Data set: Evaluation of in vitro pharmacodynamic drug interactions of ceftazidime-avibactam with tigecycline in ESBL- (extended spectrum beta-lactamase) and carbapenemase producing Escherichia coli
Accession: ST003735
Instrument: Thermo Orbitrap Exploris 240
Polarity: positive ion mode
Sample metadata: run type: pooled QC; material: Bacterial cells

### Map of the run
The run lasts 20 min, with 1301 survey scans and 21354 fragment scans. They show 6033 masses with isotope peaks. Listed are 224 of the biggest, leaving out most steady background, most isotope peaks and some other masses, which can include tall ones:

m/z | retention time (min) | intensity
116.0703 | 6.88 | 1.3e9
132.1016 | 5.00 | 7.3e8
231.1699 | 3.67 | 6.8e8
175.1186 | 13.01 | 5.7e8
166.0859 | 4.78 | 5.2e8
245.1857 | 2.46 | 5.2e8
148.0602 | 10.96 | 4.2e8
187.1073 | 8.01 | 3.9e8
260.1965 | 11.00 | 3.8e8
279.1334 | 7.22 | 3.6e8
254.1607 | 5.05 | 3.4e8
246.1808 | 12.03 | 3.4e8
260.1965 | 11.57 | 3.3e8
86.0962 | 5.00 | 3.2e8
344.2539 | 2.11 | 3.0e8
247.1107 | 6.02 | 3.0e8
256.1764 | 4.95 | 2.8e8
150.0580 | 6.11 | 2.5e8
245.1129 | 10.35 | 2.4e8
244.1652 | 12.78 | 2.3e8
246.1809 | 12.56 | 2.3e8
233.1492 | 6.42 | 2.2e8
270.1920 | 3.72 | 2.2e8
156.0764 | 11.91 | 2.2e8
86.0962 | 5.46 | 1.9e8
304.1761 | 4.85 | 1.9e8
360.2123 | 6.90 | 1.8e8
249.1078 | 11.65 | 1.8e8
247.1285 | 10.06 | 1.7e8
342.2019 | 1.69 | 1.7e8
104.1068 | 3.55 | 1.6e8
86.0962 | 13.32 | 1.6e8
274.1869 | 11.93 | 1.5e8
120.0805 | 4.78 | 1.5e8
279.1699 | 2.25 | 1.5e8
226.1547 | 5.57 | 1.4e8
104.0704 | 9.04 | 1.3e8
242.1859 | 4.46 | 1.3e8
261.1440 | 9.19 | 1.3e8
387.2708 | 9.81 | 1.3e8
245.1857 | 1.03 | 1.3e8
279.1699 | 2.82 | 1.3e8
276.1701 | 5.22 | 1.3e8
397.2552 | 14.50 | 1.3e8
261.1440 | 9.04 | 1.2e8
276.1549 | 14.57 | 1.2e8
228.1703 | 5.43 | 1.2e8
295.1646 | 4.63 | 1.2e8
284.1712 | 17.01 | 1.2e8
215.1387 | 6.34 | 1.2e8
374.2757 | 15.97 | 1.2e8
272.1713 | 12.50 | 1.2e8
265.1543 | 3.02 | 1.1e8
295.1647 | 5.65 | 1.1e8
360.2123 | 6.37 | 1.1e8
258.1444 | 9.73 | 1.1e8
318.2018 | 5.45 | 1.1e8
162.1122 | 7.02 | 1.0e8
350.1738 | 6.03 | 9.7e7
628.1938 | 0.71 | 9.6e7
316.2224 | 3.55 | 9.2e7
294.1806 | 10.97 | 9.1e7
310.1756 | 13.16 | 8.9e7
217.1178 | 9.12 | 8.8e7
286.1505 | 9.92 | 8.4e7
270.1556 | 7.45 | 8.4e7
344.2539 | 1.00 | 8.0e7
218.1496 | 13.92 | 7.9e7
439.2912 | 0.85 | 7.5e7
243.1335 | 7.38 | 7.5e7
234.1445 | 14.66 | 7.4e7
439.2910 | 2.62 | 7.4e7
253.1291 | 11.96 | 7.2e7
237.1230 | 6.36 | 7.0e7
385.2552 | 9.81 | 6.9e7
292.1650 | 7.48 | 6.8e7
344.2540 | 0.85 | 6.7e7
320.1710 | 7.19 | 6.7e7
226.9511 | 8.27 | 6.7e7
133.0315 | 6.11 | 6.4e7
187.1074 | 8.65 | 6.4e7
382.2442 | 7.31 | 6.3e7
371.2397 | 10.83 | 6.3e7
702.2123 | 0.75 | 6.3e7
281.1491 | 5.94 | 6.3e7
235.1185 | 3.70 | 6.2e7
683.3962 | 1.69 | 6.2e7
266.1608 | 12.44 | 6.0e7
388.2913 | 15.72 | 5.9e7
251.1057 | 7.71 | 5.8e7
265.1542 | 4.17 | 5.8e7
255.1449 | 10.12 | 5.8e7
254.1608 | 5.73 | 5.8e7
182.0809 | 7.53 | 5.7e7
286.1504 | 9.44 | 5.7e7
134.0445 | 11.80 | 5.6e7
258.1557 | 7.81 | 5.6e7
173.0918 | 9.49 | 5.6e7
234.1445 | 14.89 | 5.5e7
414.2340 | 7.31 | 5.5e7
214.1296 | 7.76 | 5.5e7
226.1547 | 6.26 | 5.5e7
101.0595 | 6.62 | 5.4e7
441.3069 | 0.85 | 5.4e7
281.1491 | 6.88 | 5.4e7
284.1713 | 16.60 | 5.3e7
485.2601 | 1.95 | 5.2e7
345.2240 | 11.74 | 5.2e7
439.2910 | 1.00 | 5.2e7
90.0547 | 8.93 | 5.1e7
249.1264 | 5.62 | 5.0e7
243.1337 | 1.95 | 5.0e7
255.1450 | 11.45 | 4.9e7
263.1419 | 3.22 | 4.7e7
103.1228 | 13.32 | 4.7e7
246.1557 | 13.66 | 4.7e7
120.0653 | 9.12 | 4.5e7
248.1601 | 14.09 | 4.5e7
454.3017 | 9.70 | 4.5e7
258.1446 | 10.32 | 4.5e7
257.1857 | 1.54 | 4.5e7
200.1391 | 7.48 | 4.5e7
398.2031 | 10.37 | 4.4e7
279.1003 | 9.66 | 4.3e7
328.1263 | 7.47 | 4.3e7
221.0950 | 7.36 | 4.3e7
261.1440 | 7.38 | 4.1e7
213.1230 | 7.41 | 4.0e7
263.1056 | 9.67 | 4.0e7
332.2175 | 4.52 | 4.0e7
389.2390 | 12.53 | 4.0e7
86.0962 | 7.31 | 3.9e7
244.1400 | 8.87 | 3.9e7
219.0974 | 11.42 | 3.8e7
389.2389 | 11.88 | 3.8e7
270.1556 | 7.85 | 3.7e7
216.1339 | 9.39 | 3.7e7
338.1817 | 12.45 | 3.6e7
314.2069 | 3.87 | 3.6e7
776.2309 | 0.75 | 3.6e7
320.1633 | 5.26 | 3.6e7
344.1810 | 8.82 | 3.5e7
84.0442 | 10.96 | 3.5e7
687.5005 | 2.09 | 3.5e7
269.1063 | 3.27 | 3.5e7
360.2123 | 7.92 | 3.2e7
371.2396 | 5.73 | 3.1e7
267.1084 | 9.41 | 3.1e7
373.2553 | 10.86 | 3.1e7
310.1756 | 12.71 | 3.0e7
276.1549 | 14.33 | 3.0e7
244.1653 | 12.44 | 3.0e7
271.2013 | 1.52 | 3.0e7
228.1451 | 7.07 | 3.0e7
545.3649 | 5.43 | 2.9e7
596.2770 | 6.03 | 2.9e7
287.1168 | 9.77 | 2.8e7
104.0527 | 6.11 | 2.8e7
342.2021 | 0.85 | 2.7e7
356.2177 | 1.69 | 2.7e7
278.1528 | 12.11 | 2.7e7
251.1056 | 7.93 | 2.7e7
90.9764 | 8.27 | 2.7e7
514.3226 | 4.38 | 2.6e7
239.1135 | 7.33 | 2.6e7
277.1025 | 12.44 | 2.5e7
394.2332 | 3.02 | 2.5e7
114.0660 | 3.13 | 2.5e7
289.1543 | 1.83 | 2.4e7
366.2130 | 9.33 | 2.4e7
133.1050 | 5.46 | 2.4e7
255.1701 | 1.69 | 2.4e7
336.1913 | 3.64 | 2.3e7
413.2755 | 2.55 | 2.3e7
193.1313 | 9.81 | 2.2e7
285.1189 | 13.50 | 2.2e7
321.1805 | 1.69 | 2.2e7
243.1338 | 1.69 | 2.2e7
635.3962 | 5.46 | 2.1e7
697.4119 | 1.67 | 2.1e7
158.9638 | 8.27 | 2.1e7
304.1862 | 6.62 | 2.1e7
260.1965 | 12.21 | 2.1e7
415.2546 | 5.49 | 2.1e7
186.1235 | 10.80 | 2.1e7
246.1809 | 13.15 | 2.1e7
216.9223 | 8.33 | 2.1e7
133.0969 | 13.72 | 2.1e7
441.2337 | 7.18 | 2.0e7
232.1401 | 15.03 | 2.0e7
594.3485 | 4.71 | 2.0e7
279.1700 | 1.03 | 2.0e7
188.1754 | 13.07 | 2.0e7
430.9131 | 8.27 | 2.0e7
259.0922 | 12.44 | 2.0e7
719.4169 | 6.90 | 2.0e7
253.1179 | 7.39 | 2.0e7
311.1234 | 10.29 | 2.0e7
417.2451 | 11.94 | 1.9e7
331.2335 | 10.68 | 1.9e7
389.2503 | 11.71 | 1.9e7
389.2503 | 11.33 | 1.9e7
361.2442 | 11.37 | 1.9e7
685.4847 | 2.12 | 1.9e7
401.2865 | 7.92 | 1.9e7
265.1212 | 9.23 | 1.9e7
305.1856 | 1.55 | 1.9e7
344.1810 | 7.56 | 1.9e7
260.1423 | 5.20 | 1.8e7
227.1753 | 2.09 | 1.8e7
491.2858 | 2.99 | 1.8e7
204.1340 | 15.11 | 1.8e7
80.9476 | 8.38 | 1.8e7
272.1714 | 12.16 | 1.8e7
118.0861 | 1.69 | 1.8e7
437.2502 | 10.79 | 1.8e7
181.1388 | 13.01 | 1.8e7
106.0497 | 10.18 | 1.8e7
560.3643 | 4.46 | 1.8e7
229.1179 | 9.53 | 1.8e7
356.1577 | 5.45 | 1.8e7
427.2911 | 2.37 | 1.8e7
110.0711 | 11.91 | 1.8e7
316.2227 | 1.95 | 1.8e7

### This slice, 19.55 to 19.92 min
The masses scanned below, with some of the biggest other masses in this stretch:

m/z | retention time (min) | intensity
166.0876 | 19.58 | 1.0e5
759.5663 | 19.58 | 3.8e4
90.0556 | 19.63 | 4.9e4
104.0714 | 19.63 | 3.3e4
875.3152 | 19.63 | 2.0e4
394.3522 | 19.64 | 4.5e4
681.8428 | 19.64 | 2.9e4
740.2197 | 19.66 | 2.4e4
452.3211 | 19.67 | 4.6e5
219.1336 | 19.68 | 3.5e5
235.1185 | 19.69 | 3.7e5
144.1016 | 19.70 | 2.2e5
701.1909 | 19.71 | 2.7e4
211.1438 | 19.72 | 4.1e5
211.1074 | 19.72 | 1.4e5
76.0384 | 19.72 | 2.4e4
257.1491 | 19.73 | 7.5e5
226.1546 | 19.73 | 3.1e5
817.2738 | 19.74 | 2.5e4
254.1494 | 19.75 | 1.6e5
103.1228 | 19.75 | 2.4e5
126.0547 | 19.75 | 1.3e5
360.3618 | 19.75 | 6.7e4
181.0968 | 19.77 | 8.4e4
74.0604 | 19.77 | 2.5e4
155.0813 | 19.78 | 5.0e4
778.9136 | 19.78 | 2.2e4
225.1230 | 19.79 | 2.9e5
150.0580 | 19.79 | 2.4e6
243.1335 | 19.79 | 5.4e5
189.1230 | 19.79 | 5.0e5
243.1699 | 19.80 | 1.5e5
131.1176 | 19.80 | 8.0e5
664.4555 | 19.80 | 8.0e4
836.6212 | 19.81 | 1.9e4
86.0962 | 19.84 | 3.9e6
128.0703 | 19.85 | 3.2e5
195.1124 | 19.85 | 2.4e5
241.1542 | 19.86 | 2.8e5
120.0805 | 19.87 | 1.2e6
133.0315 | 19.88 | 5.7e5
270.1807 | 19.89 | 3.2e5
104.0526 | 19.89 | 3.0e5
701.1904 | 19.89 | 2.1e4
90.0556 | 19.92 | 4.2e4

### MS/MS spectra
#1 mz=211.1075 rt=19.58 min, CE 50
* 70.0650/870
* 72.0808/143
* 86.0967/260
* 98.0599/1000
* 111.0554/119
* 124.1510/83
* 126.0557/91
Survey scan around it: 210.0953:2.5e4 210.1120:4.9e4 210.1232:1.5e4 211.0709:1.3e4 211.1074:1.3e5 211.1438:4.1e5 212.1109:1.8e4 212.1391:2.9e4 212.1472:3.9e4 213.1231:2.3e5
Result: The ion is C10H15N2O3+. Estimated probability 0.99.
Ranked candidates for C10H14N2O3 [M+H]+:
  10% Cyclic-Pro-hyp, O=C1C2CC(O)CN2C(=O)C2CCCN12
  90% none of these
Peaks:
  70.0650 C4H8N+
  72.0808 C4H10N+
  86.0967 C5H12N+
  98.0599 C5H8NO+
  111.0554 C5H7N2O+
  126.0557 C6H8NO2+ (C4H7NO lost)

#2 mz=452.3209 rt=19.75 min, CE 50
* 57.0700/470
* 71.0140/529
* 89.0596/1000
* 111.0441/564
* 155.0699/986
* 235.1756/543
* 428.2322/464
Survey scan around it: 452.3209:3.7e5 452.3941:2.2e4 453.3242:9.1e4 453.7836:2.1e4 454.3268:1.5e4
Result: The ion is C22H46NO8+. Estimated probability 0.97.
Peaks:
  57.0700 C4H9+
  89.0596 C4H9O2+
  111.0441 C6H7O2+
  155.0699 C8H11O3+

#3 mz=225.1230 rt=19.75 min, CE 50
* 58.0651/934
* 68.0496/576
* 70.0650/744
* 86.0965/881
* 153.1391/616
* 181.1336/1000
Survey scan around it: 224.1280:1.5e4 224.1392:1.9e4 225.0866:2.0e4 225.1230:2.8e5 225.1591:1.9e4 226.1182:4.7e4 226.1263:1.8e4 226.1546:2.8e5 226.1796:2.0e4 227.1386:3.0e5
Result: The ion is C11H17N2O3+. Estimated probability 1.00.
Peaks:
  58.0651 C3H8N+
  68.0496 C4H6N+
  70.0650 C4H8N+
  86.0965 C5H12N+
  153.1391 C9H17N2+ (C2O3 lost)
  181.1336 C10H17N2O+ (CO2 lost)

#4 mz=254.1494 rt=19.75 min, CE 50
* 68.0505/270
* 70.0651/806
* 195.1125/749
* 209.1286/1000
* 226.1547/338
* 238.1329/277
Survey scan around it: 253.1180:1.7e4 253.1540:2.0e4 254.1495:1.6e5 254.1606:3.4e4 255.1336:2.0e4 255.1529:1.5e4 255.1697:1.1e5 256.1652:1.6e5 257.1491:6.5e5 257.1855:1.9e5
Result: Ion C12H20N3O3+, likely [M+H]+ of C12H19N3O3; structure open. Estimated probability 0.71.
Peaks:
  70.0651 C4H8N+
  195.1125 C10H15N2O2+ (C2H5NO lost)
  209.1286 C11H17N2O2+ (CH3NO lost)
  226.1547 C11H20N3O2+ (CO lost)

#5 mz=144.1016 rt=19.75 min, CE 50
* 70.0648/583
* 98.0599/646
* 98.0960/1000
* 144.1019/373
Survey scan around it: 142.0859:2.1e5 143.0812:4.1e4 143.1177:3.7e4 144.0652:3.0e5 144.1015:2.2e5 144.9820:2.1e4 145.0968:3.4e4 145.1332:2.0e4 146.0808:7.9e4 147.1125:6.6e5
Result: The ion is C7H14NO2+. Estimated probability 1.00. Likely class: Carboxylic acids and derivatives.
Peaks:
  70.0648 C4H8N+ (C3H6O2 lost)
  98.0599 C5H8NO+ (C2H6O lost)
  98.0960 C6H12N+ (CH2O2 lost)
  144.1019 C7H14NO2+ (precursor)

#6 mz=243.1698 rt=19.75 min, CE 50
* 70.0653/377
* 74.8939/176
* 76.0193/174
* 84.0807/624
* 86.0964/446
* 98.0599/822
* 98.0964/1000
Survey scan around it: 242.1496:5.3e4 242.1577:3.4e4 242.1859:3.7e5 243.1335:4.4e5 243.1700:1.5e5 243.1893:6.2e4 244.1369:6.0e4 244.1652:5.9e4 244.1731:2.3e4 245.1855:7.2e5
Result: The ion is C12H23N2O3+. Estimated probability 0.96.
Peaks:
  70.0653 C4H8N+
  84.0807 C5H10N+
  86.0964 C5H12N+
  98.0599 C5H8NO+
  98.0964 C6H12N+

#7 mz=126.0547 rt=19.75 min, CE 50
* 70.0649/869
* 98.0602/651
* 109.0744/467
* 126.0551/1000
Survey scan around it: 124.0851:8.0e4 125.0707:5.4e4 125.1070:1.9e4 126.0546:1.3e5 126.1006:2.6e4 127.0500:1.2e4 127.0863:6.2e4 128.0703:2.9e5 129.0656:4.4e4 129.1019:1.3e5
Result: The ion is C6H8NO2+. Estimated probability 0.99.
Peaks:
  70.0649 C4H8N+ (C2O2 lost)
  98.0602 C5H8NO+ (CO lost)
  126.0551 C6H8NO2+ (precursor)

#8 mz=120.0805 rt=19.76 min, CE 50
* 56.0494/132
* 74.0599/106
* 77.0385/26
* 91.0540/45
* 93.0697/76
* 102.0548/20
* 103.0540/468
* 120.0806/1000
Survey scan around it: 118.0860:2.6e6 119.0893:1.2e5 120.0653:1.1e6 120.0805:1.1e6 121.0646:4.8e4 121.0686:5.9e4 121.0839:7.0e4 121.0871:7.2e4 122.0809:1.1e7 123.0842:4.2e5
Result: The ion is C8H10N+. Possibly formed in the source. Estimated probability 1.00.
Peaks:
  56.0494 C3H6N+ (C5H4 lost)
  77.0385 C6H5+ (C2H5N lost)
  91.0540 C7H7+ (CH3N lost)
  93.0697 C7H9+ (HCN lost)
  103.0540 C8H7+ (NH3 lost)
  120.0806 C8H10N+ (precursor)

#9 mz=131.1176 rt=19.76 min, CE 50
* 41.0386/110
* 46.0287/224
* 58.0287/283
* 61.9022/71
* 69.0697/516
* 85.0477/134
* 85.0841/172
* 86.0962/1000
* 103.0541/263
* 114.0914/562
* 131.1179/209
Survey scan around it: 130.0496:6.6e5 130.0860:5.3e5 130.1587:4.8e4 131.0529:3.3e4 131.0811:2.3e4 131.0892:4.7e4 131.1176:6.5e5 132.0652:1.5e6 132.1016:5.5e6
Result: Ion C6H15N2O+, likely [M+H]+ of C6H14N2O; structure open. Estimated probability 0.97. Likely class: Carboxylic acids and derivatives.
Ranked candidates for C6H14N2O [M+H]+:
  45% N-(5-aminopentyl)formamide, NCCCCCNC=O
  55% none of these
Peaks:
  41.0386 C3H5+ (C3H10N2O lost)
  46.0287 CH4NO+ (C5H11N lost)
  58.0287 C2H4NO+ (C4H11N lost)
  69.0697 C5H9+ (CH6N2O lost)
  86.0962 C5H12N+ (CH3NO lost)
  114.0914 C6H12NO+ (NH3 lost)
  131.1179 C6H15N2O+ (precursor)

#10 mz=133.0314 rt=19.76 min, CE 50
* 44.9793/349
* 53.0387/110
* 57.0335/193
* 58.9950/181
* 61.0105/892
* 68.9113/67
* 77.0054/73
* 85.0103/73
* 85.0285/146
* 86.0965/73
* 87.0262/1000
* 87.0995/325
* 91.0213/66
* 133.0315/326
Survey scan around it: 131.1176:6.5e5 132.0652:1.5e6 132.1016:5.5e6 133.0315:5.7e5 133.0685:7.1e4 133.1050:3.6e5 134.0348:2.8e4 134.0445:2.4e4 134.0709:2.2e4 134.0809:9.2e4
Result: The ion is C5H9O2S+. Estimated probability 1.00.
Peaks:
  44.9793 CHS+ (C4H8O2 lost)
  53.0387 C4H5+ (CH4O2S lost)
  57.0335 C3H5O+ (C2H4OS lost)
  58.9950 C2H3S+ (C3H6O2 lost)
  61.0105 C2H5S+ (C3H4O2 lost)
  77.0054 C2H5OS+ (C3H4O lost)
  85.0103 C4H5S+ (CH4O2 lost)
  85.0285 C4H5O2+ (CH4S lost)
  87.0262 C4H7S+ (CH2O2 lost)
  91.0213 C3H7OS+ (C2H2O lost)
  133.0315 C5H9O2S+ (precursor)

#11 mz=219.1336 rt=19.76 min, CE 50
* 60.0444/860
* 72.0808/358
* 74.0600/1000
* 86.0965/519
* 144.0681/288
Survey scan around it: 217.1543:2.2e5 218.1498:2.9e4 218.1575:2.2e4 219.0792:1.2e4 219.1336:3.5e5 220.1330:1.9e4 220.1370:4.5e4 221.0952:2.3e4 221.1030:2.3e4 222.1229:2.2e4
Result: Ion C9H19N2O4+, likely [M+H]+ of C9H18N2O4; structure open. Estimated probability 0.99. Likely class: Carboxylic acids and derivatives.
Peaks:
  60.0444 C2H6NO+
  72.0808 C4H10N+
  74.0600 C3H8NO+
  86.0965 C5H12N+

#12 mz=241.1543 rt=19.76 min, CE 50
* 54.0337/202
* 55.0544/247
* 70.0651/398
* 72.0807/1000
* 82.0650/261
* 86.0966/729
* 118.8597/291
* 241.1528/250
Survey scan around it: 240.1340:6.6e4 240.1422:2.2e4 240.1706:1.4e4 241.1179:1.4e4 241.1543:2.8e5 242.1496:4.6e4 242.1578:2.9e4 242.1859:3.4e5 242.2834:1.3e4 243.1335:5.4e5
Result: The ion is C12H21N2O3+. Estimated probability 1.00. Likely class: Carboxylic acids and derivatives.
Peaks:
  54.0337 C3H4N+
  55.0544 C4H7+
  70.0651 C4H8N+
  72.0807 C4H10N+
  82.0650 C5H8N+
  86.0966 C5H12N+
  241.1528 C12H21N2O3+ (precursor)

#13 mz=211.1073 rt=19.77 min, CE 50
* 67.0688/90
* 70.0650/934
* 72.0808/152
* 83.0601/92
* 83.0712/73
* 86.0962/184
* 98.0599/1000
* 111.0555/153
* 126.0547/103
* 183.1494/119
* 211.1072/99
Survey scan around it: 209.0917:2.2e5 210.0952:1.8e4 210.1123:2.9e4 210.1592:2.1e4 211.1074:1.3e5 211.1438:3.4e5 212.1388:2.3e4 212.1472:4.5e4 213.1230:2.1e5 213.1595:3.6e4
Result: The ion is C10H15N2O3+. Estimated probability 0.99.
Ranked candidates for C10H14N2O3 [M+H]+:
  10% Cyclic-Pro-hyp, O=C1C2CC(O)CN2C(=O)C2CCCN12
  90% none of these
Peaks:
  70.0650 C4H8N+
  72.0808 C4H10N+
  83.0601 C4H7N2+
  86.0962 C5H12N+
  98.0599 C5H8NO+
  111.0555 C5H7N2O+
  126.0547 C6H8NO2+ (C4H7NO lost)
  211.1072 C10H15N2O3+ (precursor)

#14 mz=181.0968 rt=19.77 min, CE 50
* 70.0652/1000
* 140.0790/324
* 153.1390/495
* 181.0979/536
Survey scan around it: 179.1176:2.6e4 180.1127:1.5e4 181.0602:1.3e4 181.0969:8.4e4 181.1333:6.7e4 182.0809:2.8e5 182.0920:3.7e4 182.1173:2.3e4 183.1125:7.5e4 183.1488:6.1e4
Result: The ion is C9H13N2O2+. Estimated probability 0.94.
Peaks:
  70.0652 C4H8N+
  181.0979 C9H13N2O2+ (precursor)

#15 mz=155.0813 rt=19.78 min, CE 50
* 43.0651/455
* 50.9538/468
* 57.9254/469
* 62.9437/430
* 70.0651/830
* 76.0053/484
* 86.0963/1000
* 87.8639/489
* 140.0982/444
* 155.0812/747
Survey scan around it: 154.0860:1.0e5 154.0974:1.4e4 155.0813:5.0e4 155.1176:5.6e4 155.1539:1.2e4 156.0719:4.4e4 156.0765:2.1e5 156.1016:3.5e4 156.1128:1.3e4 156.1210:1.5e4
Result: Tentative composition C7H11N2O2+. Some main peaks are unassigned, so the spectrum may be mixed. The spectrum may be mixed.

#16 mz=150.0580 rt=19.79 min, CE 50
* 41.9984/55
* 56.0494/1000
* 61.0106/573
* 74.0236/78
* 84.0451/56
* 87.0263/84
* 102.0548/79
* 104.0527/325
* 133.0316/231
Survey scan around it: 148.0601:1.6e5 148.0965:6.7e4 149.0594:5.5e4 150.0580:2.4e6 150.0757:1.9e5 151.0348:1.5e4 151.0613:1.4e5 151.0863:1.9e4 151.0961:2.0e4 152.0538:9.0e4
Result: Methionine, C5H11NO2S, [M+H]+, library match (level 2). SMILES CSCCC(N)C(=O)O A positional isomer or stereoisomer could give the same spectrum. Belongs to Carboxylic acids and derivatives.
Peaks:
  56.0494 C3H6N+ (C2H6O2S lost)
  61.0106 C2H5S+ (C3H7NO2 lost)
  74.0236 C2H4NO2+ (C3H8S lost)
  84.0451 C4H6NO+
  87.0263 C4H7S+ (CH5NO2 lost)
  102.0548 C4H8NO2+ (CH4S lost)
  104.0527 C4H10NS+ (CH2O2 lost)
  133.0316 C5H9O2S+ (NH3 lost)

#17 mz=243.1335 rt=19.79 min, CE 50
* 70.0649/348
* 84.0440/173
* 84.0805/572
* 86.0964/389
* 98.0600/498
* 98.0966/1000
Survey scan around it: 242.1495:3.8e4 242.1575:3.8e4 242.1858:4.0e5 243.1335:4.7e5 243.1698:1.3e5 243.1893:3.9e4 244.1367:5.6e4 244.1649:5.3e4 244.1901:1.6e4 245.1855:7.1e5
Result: The ion is C11H19N2O4+. Estimated probability 0.99.
Peaks:
  70.0649 C4H8N+
  84.0440 C4H6NO+
  84.0805 C5H10N+
  86.0964 C5H12N+
  98.0600 C5H8NO+
  98.0966 C6H12N+

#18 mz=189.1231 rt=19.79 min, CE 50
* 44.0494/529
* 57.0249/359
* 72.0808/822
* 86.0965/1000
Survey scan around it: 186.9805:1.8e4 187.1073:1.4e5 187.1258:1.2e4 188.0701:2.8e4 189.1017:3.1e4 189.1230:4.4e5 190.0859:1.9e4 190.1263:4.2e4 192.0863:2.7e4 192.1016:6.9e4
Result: Ion C8H17N2O3+, likely [M+H]+ of C8H16N2O3; structure open. Estimated probability 0.90. Likely class: Carboxylic acids and derivatives.
Peaks:
  44.0494 C2H6N+
  72.0808 C4H10N+
  86.0965 C5H12N+

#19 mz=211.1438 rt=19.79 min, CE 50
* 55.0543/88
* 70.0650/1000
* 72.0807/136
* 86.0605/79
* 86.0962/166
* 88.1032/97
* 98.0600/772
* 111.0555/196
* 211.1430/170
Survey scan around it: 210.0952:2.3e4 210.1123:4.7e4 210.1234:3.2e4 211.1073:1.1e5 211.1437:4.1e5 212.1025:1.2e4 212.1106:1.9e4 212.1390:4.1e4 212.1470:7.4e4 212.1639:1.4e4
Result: The ion is C11H19N2O2+. Estimated probability 1.00. Likely class: Carboxylic acids and derivatives.
Peaks:
  55.0543 C4H7+
  70.0650 C4H8N+
  72.0807 C4H10N+
  86.0605 C4H8NO+
  86.0962 C5H12N+
  98.0600 C5H8NO+
  111.0555 C5H7N2O+
  211.1430 C11H19N2O2+ (precursor)

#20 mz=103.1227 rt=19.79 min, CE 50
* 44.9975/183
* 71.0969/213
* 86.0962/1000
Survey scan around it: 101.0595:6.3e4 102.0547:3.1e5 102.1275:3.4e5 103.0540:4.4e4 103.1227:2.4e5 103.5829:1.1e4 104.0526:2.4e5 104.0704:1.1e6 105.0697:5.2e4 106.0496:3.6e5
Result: Ion C5H15N2+, likely [M+H]+ of C5H14N2; structure open. Estimated probability 0.92. Likely class: Organonitrogen compounds.
Peaks:
  86.0962 C5H12N+ (NH3 lost)

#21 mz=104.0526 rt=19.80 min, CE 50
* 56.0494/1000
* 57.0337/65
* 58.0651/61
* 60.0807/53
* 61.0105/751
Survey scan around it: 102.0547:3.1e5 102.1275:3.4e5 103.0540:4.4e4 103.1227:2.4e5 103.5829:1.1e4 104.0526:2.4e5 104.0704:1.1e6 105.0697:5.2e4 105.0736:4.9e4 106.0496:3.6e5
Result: The ion is C4H10NS+. Possibly formed in the source. Estimated probability 1.00.
Peaks:
  56.0494 C3H6N+ (CH4S lost)
  58.0651 C3H8N+ (CH2S lost)
  60.0807 C3H10N+ (CS lost)
  61.0105 C2H5S+ (C2H5N lost)

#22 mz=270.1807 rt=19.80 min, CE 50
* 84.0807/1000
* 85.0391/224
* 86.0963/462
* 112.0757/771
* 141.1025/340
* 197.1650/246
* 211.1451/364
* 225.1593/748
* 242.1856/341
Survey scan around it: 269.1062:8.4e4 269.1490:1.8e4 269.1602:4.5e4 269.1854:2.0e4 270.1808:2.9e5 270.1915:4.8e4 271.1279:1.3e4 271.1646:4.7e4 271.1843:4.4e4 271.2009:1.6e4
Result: The ion is C13H24N3O3+. Estimated probability 0.94. Likely class: Carboxylic acids and derivatives.
Peaks:
  84.0807 C5H10N+
  85.0391 C3H5N2O+
  86.0963 C5H12N+
  112.0757 C6H10NO+
  141.1025 C7H13N2O+
  197.1650 C11H21N2O+ (C2H3NO2 lost)
  225.1593 C12H21N2O2+ (CH3NO lost)
  242.1856 C12H24N3O2+ (CO lost)

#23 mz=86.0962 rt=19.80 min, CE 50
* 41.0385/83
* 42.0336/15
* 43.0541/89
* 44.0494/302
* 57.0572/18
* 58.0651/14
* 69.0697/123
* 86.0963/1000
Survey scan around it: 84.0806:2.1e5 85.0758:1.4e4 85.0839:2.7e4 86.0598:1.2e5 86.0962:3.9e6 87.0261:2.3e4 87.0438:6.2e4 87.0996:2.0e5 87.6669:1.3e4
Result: The ion is C5H12N+. Possibly formed in the source. Estimated probability 1.00.
Peaks:
  41.0385 C3H5+ (C2H7N lost)
  42.0336 C2H4N+ (C3H8 lost)
  43.0541 C3H7+ (C2H5N lost)
  44.0494 C2H6N+ (C3H6 lost)
  58.0651 C3H8N+ (C2H4 lost)
  69.0697 C5H9+ (NH3 lost)
  86.0963 C5H12N+ (precursor)

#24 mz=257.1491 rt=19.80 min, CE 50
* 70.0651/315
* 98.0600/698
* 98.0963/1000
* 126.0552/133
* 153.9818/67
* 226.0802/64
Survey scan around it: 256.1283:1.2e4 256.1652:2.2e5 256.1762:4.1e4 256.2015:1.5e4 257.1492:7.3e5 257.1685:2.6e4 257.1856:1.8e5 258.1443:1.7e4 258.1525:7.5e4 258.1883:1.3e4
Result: Ion C12H21N2O4+, likely [M+H]+ of C12H20N2O4; structure open. Estimated probability 0.75. Likely class: Carboxylic acids and derivatives.
Ranked candidates for C12H20N2O4 [M+H]+:
  10% CCC(C)C(NC(=O)CN1CCCC1=O)C(=O)O
  6% CC(C)CC(NC(=O)C1CCCN1C=O)C(=O)O (in silico)
  5% CCC(C)C(NC(=O)C1CCCN1C=O)C(=O)O (in silico)
  3% CC(C)CC(NC(=O)CN1CCCC1=O)C(=O)O
  76% none of these
Peaks:
  70.0651 C4H8N+
  98.0600 C5H8NO+
  98.0963 C6H12N+
  126.0552 C6H8NO2+

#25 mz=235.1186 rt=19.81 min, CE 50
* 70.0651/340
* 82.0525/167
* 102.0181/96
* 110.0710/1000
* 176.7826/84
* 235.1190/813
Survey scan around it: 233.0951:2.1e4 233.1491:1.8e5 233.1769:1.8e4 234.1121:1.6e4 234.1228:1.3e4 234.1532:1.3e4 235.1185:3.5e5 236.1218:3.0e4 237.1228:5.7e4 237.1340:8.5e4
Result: C11H14N4O2, seen as [M+H]+; assigned to Cyclo(his-pro), O=C1C(Cc2cnc[nH]2)N=C(O)C2CCCN12. Estimated probability 0.96. Likely class: Carboxylic acids and derivatives.
Ranked candidates for C11H14N4O2 [M+H]+:
  96% Cyclo(his-pro), O=C1C(Cc2cnc[nH]2)N=C(O)C2CCCN12
  4% none of these
Peaks:
  70.0651 C4H8N+ pyrrolinium (proline/pyrrolidine immonium)
  110.0710 C5H8N3+ histidine immonium
  235.1190 C11H15N4O2+ (precursor)

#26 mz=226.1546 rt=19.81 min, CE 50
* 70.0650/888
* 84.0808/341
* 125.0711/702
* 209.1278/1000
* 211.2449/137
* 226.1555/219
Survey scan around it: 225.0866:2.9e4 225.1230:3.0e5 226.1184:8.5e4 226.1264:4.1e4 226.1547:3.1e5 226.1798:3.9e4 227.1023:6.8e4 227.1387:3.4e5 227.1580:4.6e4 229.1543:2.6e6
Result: The ion is C11H20N3O2+. Estimated probability 0.99. Likely class: Carboxylic acids and derivatives.
Peaks:
  70.0650 C4H8N+
  84.0808 C5H10N+
  125.0711 C6H9N2O+
  209.1278 C11H17N2O2+ (NH3 lost)
  226.1555 C11H20N3O2+ (precursor)

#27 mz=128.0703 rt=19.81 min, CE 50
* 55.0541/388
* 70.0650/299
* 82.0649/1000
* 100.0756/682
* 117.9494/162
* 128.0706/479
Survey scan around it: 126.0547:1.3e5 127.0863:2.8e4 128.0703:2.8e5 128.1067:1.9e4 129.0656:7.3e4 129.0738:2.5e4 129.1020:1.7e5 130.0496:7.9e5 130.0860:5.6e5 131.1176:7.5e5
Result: Ion C6H10NO2+, likely [M+H]+ of C6H9NO2; structure open. Estimated probability 0.90.
Peaks:
  55.0541 C4H7+ (C2H3NO2 lost)
  70.0650 C4H8N+ (C2H2O2 lost)
  82.0649 C5H8N+ (CH2O2 lost)
  100.0756 C5H10NO+ (CO lost)
  128.0706 C6H10NO2+ (precursor)

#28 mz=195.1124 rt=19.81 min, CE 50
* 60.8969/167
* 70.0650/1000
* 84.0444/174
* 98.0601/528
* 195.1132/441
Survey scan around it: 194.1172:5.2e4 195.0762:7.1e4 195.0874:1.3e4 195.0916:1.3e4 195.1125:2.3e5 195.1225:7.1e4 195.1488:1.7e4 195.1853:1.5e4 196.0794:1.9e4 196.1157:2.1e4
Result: The ion is C10H15N2O2+. Estimated probability 0.99.
Peaks:
  70.0650 C4H8N+
  84.0444 C4H6NO+
  98.0601 C5H8NO+ (C5H7NO lost)
  195.1132 C10H15N2O2+ (precursor)

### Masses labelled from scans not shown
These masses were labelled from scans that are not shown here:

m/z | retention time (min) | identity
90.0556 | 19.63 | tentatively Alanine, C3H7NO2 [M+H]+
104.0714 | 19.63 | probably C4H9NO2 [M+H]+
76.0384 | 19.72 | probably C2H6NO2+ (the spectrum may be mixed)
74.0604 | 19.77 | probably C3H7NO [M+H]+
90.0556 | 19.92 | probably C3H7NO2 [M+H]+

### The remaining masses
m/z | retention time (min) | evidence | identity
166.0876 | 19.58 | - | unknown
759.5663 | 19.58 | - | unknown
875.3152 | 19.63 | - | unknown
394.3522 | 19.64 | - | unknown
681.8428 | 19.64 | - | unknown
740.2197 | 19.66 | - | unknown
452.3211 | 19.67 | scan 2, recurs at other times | C22H46NO8+ (perhaps background, or a peak's tail)
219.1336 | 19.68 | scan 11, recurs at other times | probably C9H18N2O4 [M+H]+ (perhaps background, or a peak's tail)
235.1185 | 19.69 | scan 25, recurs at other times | Cyclo(his-pro), C11H14N4O2 [M+H]+ (perhaps background, or a peak's tail)
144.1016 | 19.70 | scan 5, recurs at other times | C7H14NO2+ (perhaps background, or a peak's tail)
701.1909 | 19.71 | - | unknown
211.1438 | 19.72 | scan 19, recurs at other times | C11H19N2O2+ (perhaps background, or a peak's tail)
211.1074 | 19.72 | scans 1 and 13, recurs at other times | C10H15N2O3+ (perhaps background, or a peak's tail)
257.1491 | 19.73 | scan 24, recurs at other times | probably C12H20N2O4 [M+H]+ (perhaps background, or a peak's tail)
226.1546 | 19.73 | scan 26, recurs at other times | C11H20N3O2+ (perhaps background, or a peak's tail)
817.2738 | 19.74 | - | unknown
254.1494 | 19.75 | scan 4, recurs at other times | probably C12H19N3O3 [M+H]+ (perhaps background, or a peak's tail)
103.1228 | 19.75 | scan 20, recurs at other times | probably C5H14N2 [M+H]+ (perhaps background, or a peak's tail)
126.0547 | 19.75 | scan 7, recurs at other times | C6H8NO2+ (perhaps background, or a peak's tail)
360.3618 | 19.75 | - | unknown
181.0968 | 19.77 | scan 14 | C9H13N2O2+
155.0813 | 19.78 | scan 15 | tentatively C7H11N2O2+ (the spectrum may be mixed)
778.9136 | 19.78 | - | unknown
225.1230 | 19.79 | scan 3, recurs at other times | C11H17N2O3+ (perhaps background, or a peak's tail)
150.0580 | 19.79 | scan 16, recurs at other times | putatively Methionine, C5H11NO2S [M+H]+ (perhaps background, or a peak's tail)
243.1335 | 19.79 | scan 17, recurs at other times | C11H19N2O4+ (perhaps background, or a peak's tail)
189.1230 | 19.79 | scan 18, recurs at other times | probably C8H16N2O3 [M+H]+ (perhaps background, or a peak's tail)
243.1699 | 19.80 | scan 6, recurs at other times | C12H23N2O3+ (perhaps background, or a peak's tail)
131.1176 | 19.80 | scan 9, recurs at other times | probably C6H14N2O [M+H]+ (perhaps background, or a peak's tail)
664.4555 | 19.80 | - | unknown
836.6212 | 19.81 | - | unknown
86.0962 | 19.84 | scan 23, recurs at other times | C5H12N+ (perhaps background, or a peak's tail)
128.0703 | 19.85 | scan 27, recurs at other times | probably C6H9NO2 [M+H]+ (perhaps background, or a peak's tail)
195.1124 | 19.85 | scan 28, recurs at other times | C10H15N2O2+ (perhaps background, or a peak's tail)
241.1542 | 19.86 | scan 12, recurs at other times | C12H21N2O3+ (perhaps background, or a peak's tail)
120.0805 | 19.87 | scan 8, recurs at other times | C8H10N+ (perhaps background, or a peak's tail)
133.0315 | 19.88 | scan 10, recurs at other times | C5H9O2S+ (perhaps background, or a peak's tail)
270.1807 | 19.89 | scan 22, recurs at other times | C13H24N3O3+ (perhaps background, or a peak's tail)
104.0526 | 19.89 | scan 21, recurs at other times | C4H10NS+ (perhaps background, or a peak's tail)
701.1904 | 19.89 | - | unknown